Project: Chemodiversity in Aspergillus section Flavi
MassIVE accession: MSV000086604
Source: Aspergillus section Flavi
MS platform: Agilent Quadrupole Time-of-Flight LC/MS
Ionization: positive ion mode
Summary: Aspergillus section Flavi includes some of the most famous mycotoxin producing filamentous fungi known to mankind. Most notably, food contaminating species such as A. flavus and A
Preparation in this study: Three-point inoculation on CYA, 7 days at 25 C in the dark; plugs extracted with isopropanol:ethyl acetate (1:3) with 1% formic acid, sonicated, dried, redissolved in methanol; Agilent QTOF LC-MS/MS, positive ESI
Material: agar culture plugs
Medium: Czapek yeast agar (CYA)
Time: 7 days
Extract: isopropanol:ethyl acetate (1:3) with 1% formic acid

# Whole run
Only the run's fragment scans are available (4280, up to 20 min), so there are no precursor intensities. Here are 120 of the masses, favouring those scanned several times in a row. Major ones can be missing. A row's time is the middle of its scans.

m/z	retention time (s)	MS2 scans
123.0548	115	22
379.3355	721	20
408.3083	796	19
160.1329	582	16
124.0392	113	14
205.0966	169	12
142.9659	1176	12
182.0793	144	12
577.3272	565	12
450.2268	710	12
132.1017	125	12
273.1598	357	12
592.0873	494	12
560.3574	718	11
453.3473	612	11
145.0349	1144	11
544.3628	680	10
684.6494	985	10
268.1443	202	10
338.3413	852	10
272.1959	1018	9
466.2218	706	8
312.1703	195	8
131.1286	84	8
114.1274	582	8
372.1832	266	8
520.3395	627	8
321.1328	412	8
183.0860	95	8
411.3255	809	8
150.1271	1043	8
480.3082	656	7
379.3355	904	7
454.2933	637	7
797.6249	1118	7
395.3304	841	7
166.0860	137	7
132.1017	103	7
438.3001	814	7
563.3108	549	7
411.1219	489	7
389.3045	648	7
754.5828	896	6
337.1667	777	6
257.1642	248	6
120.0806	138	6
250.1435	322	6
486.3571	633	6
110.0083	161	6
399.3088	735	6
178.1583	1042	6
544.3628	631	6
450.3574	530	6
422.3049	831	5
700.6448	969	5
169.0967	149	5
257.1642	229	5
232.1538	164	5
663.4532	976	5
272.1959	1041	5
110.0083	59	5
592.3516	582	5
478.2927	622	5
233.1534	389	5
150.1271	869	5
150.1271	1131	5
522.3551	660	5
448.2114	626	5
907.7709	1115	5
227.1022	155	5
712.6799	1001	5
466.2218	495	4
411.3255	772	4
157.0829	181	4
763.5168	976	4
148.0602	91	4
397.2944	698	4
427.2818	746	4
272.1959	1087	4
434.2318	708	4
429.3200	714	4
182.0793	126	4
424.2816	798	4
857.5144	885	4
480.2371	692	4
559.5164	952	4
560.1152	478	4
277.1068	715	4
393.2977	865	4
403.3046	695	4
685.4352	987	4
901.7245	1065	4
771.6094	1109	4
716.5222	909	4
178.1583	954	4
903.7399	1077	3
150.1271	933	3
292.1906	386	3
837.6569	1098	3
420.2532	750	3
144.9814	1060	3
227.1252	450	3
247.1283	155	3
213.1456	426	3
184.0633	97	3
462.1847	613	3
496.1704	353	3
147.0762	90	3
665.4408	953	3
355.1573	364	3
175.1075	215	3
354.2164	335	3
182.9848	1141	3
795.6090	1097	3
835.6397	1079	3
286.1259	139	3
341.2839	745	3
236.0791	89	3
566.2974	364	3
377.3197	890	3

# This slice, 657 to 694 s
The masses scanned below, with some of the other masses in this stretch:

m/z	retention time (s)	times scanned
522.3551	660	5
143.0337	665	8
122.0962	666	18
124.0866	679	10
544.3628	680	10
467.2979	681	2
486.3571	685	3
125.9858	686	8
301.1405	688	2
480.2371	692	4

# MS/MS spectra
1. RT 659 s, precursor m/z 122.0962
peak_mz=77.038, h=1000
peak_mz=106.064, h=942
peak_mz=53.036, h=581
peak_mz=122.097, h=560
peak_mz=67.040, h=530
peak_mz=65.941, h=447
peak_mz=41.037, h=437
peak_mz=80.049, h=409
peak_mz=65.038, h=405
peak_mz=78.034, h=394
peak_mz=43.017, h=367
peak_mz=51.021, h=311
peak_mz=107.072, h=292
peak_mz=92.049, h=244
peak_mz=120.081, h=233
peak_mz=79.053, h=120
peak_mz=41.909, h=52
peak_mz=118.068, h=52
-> The ion is C8H12N+. (p = 0.98). Class: Pyridines and derivatives. This scan alone may not settle the call.
Peak assignments:
65.038: C5H5+
77.038: C6H5+
78.034: C5H4N+
79.053: C6H7+
80.049: C5H6N+
92.049: C6H6N+
106.064: C7H8N+
122.097: C8H12N+ precursor

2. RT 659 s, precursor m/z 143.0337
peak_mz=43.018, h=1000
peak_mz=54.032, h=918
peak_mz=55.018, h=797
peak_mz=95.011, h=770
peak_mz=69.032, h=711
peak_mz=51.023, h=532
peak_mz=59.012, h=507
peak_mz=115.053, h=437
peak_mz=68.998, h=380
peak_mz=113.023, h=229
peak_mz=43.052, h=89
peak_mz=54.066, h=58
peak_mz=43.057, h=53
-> C6H7O4+; most likely C6H6O4 as [M+H]+. No structure assigned. (p = 0.88).
Possible structures for C6H6O4 [M+H]+ (probability):
O=c1cc(O)oc(CO)c1 (0.10)
O=c1ccoc(CO)c1O (0.04)
something else (0.86)
Peak assignments:
43.018: C2H3O+
51.023: C4H3+
55.018: C3H3O+
59.012: C2H3O2+
68.998: C3HO2+
69.032: C4H5O+
113.023: C5H5O3+

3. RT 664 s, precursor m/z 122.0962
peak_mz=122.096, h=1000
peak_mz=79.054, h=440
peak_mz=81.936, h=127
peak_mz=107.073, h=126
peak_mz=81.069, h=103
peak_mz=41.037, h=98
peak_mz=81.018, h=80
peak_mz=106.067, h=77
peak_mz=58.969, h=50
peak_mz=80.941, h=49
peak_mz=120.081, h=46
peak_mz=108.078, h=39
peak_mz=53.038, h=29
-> C8H12N+; most likely C8H11N as [M+H]+. No structure assigned. (p = 0.93). Class: Pyridines and derivatives. This scan alone may not settle the call.
Possible structures for C8H11N [M+H]+ (probability):
2,4,6-Trimethylpyridine, Cc1cc(C)nc(C)c1 (0.26)
2,3,6-trimethylpyridine, Cc1ccc(C)c(C)n1 (0.06)
2,3,5-Trimethylpyridine, Cc1cnc(C)c(C)c1 (0.04)
something else (0.64)
Peak assignments:
53.038: C4H5+
79.054: C6H7+
81.069: C6H9+
107.073: C7H9N+•
122.096: C8H12N+ precursor

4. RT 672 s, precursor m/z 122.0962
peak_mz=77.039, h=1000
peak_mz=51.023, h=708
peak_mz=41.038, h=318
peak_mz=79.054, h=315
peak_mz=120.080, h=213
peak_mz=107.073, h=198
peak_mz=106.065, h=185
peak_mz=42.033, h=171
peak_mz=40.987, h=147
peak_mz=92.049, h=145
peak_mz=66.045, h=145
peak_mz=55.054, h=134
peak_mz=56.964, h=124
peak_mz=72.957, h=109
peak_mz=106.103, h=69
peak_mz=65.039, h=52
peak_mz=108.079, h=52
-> C8H12N+; most likely C8H11N as [M+H]+. No structure assigned. (p = 0.95). Class: Pyridines and derivatives.
Possible structures for C8H11N [M+H]+ (probability):
2,4,6-Trimethylpyridine, Cc1cc(C)nc(C)c1 (0.28)
2,3,6-trimethylpyridine, Cc1ccc(C)c(C)n1 (0.06)
2,3,5-Trimethylpyridine, Cc1cnc(C)c(C)c1 (0.04)
something else (0.62)
Peak assignments:
41.038: C3H5+
42.033: C2H4N+
51.023: C4H3+
55.054: C4H7+
65.039: C5H5+
77.039: C6H5+
79.054: C6H7+
92.049: C6H6N+
106.065: C7H8N+
107.073: C7H9N+•

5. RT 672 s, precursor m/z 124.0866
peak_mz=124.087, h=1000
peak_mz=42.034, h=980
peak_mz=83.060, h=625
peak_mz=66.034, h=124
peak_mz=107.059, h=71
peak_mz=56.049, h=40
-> The ion is C6H10N3+. (p = 1.00).
Peak assignments:
42.034: C2H4N+
56.049: C3H6N+
66.034: C4H4N+
83.060: C4H7N2+
124.087: C6H10N3+ precursor

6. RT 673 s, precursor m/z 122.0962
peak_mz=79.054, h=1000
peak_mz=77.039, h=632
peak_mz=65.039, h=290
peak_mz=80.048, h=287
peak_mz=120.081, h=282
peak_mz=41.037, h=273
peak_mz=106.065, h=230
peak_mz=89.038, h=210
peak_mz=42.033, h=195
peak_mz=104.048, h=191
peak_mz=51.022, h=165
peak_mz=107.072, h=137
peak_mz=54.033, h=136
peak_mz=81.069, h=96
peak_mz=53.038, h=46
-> C8H12N+; most likely C8H11N as [M+H]+. No structure assigned. (p = 0.96). Class: Pyridines and derivatives.
Possible structures for C8H11N [M+H]+ (probability):
2,4,6-Trimethylpyridine, Cc1cc(C)nc(C)c1 (0.28)
2,3,6-trimethylpyridine, Cc1ccc(C)c(C)n1 (0.06)
2,3,5-Trimethylpyridine, Cc1cnc(C)c(C)c1 (0.04)
something else (0.62)
Peak assignments:
51.022: C4H3+
53.038: C4H5+
65.039: C5H5+
77.039: C6H5+
79.054: C6H7+
81.069: C6H9+
106.065: C7H8N+
107.072: C7H9N+•

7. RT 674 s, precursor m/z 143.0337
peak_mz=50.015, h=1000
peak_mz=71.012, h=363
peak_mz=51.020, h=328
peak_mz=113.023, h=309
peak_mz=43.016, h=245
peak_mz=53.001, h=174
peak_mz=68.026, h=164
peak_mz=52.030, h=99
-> C6H7O4+; most likely C6H6O4 as [M+H]+. No structure assigned. (p = 0.99).
Possible structures for C6H6O4 [M+H]+ (probability):
5-hydroxymethyl-2-furancarboxylic acid, O=C(O)c1ccc(CO)o1 (0.49)
2-(dihydroxymethyl)-5-formylfuran, O=Cc1ccc(C(O)O)o1 (0.03)
something else (0.48)
Peak assignments:
50.015: C4H2+•
53.001: C3HO+
113.023: C5H5O3+

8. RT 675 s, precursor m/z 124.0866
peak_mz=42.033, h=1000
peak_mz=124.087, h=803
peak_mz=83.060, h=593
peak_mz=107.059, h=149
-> The ion is C6H10N3+. (p = 1.00).
Peak assignments:
42.033: C2H4N+
83.060: C4H7N2+
124.087: C6H10N3+ precursor

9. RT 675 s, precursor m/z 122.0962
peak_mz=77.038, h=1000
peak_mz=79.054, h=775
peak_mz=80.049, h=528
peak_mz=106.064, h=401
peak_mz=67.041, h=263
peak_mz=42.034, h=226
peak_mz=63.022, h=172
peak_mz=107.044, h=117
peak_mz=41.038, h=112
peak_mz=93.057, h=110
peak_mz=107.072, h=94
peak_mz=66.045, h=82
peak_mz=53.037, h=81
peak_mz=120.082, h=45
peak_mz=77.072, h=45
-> C8H12N+; most likely C8H11N as [M+H]+. No structure assigned. (p = 0.96). Class: Pyridines and derivatives.
Peak assignments:
41.038: C3H5+
42.034: C2H4N+
63.022: C5H3+
77.038: C6H5+
79.054: C6H7+
80.049: C5H6N+
93.057: C6H7N+•
106.064: C7H8N+

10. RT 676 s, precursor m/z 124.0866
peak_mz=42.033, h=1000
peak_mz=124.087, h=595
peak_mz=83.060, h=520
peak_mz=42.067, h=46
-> The ion is C6H10N3+. (p = 0.98).
Peak assignments:
42.033: C2H4N+
83.060: C4H7N2+
124.087: C6H10N3+ precursor

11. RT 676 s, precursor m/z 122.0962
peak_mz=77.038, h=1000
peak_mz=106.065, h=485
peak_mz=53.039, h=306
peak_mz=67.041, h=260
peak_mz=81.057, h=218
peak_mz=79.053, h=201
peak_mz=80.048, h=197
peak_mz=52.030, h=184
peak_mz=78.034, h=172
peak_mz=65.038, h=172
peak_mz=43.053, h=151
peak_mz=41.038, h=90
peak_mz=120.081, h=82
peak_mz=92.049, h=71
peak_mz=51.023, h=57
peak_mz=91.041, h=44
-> C8H12N+; most likely C8H11N as [M+H]+. No structure assigned. (p = 0.96). Class: Pyridines and derivatives.
Possible structures for C8H11N [M+H]+ (probability):
2,4,6-Trimethylpyridine, Cc1cc(C)nc(C)c1 (0.28)
2,3,6-trimethylpyridine, Cc1ccc(C)c(C)n1 (0.06)
2,3,5-Trimethylpyridine, Cc1cnc(C)c(C)c1 (0.04)
something else (0.62)
Peak assignments:
41.038: C3H5+
51.023: C4H3+
53.039: C4H5+
65.038: C5H5+
77.038: C6H5+
78.034: C5H4N+
79.053: C6H7+
80.048: C5H6N+
92.049: C6H6N+
106.065: C7H8N+

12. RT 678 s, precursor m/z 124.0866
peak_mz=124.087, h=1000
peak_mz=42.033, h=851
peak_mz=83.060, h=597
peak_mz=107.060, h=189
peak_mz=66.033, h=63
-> The ion is C6H10N3+. (p = 1.00).
Peak assignments:
42.033: C2H4N+
66.033: C4H4N+
83.060: C4H7N2+
107.060: C6H7N2+
124.087: C6H10N3+ precursor

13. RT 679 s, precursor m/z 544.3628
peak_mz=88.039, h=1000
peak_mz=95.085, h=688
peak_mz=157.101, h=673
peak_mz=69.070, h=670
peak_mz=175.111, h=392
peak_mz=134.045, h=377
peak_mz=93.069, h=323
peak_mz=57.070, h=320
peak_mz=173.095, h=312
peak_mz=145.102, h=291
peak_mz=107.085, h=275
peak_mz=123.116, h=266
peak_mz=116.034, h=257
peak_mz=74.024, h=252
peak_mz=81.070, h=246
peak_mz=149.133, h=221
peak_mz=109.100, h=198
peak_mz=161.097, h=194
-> The ion is C32H50NO6+. (p = 0.91).
Peak assignments:
57.070: C4H9+
69.070: C5H9+
74.024: C2H4NO2+
81.070: C6H9+
88.039: C3H6NO2+
93.069: C7H9+
95.085: C7H11+
107.085: C8H11+
109.100: C8H13+
116.034: C4H6NO3+
123.116: C9H15+
134.045: C4H8NO4+
145.102: C11H13+
149.133: C11H17+
157.101: C12H13+
161.097: C11H13O+
173.095: C12H13O+
175.111: C12H15O+

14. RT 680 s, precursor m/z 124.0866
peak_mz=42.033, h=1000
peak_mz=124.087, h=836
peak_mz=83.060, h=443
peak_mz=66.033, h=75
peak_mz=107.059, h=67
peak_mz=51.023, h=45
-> The ion is C6H10N3+. (p = 1.00).
Peak assignments:
42.033: C2H4N+
51.023: C4H3+
66.033: C4H4N+
83.060: C4H7N2+
107.059: C6H7N2+
124.087: C6H10N3+ precursor

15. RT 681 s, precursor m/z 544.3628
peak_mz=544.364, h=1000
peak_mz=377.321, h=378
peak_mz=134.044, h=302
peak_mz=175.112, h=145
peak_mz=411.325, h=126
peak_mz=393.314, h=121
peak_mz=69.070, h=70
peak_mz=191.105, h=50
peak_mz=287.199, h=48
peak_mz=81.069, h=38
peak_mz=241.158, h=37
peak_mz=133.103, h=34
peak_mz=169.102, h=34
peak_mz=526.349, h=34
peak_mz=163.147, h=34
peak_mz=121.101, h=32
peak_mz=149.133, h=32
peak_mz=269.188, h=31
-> Tentative composition C32H50NO6+. (p = 0.59).
Peak assignments:
69.070: C5H9+
81.069: C6H9+
121.101: C9H13+
134.044: C4H8NO4+
149.133: C11H17+
163.147: C12H19+
175.112: C12H15O+
191.105: C12H15O2+
241.158: C17H21O+
269.188: C19H25O+
287.199: C19H27O2+
377.321: C28H41+
393.314: C28H41O+
411.325: C28H43O2+
526.349: C32H48NO5+
544.364: C32H50NO6+ precursor

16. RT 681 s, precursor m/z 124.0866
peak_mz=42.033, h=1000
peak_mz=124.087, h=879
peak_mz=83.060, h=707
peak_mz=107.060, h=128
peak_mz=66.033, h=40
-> The ion is C6H10N3+. (p = 1.00).
Peak assignments:
42.033: C2H4N+
66.033: C4H4N+
83.060: C4H7N2+
107.060: C6H7N2+
124.087: C6H10N3+ precursor

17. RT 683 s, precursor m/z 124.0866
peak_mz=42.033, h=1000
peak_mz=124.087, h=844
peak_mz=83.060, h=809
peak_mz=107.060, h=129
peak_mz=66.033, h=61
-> The ion is C6H10N3+. (p = 1.00).
Peak assignments:
42.033: C2H4N+
66.033: C4H4N+
83.060: C4H7N2+
107.060: C6H7N2+
124.087: C6H10N3+ precursor

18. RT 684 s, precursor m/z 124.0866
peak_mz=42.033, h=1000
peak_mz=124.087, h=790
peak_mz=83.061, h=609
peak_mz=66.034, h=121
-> The ion is C6H10N3+. (p = 0.98).
Peak assignments:
42.033: C2H4N+
66.034: C4H4N+
83.061: C4H7N2+
124.087: C6H10N3+ precursor

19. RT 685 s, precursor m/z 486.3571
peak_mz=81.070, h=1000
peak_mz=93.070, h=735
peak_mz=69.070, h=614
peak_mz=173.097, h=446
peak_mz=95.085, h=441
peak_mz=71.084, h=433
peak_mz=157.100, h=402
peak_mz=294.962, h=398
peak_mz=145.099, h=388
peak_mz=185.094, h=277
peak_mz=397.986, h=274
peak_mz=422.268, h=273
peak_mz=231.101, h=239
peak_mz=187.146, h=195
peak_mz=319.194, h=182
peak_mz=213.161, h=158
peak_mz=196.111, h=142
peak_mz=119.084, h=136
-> The ion is C30H48NO4+. (p = 0.95).
Peak assignments:
69.070: C5H9+
81.070: C6H9+
93.070: C7H9+
95.085: C7H11+
157.100: C12H13+
196.111: C14H14N+
231.101: C14H15O3+

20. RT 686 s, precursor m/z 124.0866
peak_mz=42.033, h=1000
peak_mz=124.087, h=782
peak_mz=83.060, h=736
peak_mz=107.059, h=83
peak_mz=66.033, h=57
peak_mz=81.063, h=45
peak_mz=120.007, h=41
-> The ion is C6H10N3+. (p = 0.98).
Peak assignments:
42.033: C2H4N+
66.033: C4H4N+
83.060: C4H7N2+
107.059: C6H7N2+
124.087: C6H10N3+ precursor

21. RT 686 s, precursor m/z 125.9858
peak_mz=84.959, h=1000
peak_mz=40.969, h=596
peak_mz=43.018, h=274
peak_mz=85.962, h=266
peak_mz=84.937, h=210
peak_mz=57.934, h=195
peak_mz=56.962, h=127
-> Likely inorganic or metal-containing ion. (p = 0.80)

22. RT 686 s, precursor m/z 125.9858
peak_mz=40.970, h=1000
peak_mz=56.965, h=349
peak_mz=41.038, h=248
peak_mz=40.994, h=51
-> Likely inorganic or metal-containing ion. (p = 0.80)

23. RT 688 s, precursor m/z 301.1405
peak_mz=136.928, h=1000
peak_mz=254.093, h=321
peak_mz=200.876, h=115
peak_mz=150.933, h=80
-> The ion is C16H22NaO4+. This scan alone may not settle the call. Some main peaks are unassigned, so the spectrum may be mixed.

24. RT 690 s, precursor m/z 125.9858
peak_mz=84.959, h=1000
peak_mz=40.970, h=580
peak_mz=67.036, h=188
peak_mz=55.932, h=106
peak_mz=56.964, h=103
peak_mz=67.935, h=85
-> Likely inorganic or metal-containing ion. (p = 0.80)

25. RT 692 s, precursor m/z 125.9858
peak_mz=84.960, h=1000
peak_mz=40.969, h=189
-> Likely inorganic or metal-containing ion. (p = 0.65)

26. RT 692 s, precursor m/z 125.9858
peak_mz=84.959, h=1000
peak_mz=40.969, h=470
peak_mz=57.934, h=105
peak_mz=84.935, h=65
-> Likely inorganic or metal-containing ion. This scan alone may not settle the call. (p = 0.78)

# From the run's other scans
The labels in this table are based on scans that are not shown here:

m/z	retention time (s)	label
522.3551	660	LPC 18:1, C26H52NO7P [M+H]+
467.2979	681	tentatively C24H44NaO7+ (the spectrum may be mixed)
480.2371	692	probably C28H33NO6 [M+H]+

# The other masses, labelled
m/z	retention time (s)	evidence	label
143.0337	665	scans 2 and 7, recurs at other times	probably C6H6O4 [M+H]+ (perhaps background, or a peak's tail)
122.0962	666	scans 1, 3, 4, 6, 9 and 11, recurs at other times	probably C8H11N [M+H]+ (perhaps background, or a peak's tail)
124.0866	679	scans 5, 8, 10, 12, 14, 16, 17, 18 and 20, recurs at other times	C6H10N3+ (perhaps background, or a peak's tail)
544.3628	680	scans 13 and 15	C32H50NO6+
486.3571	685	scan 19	C30H48NO4+
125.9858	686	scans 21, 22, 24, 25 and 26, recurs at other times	probably an inorganic or metal-containing ion (perhaps background, or a peak's tail)
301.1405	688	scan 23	probably C16H22NaO4+ (the spectrum may be mixed)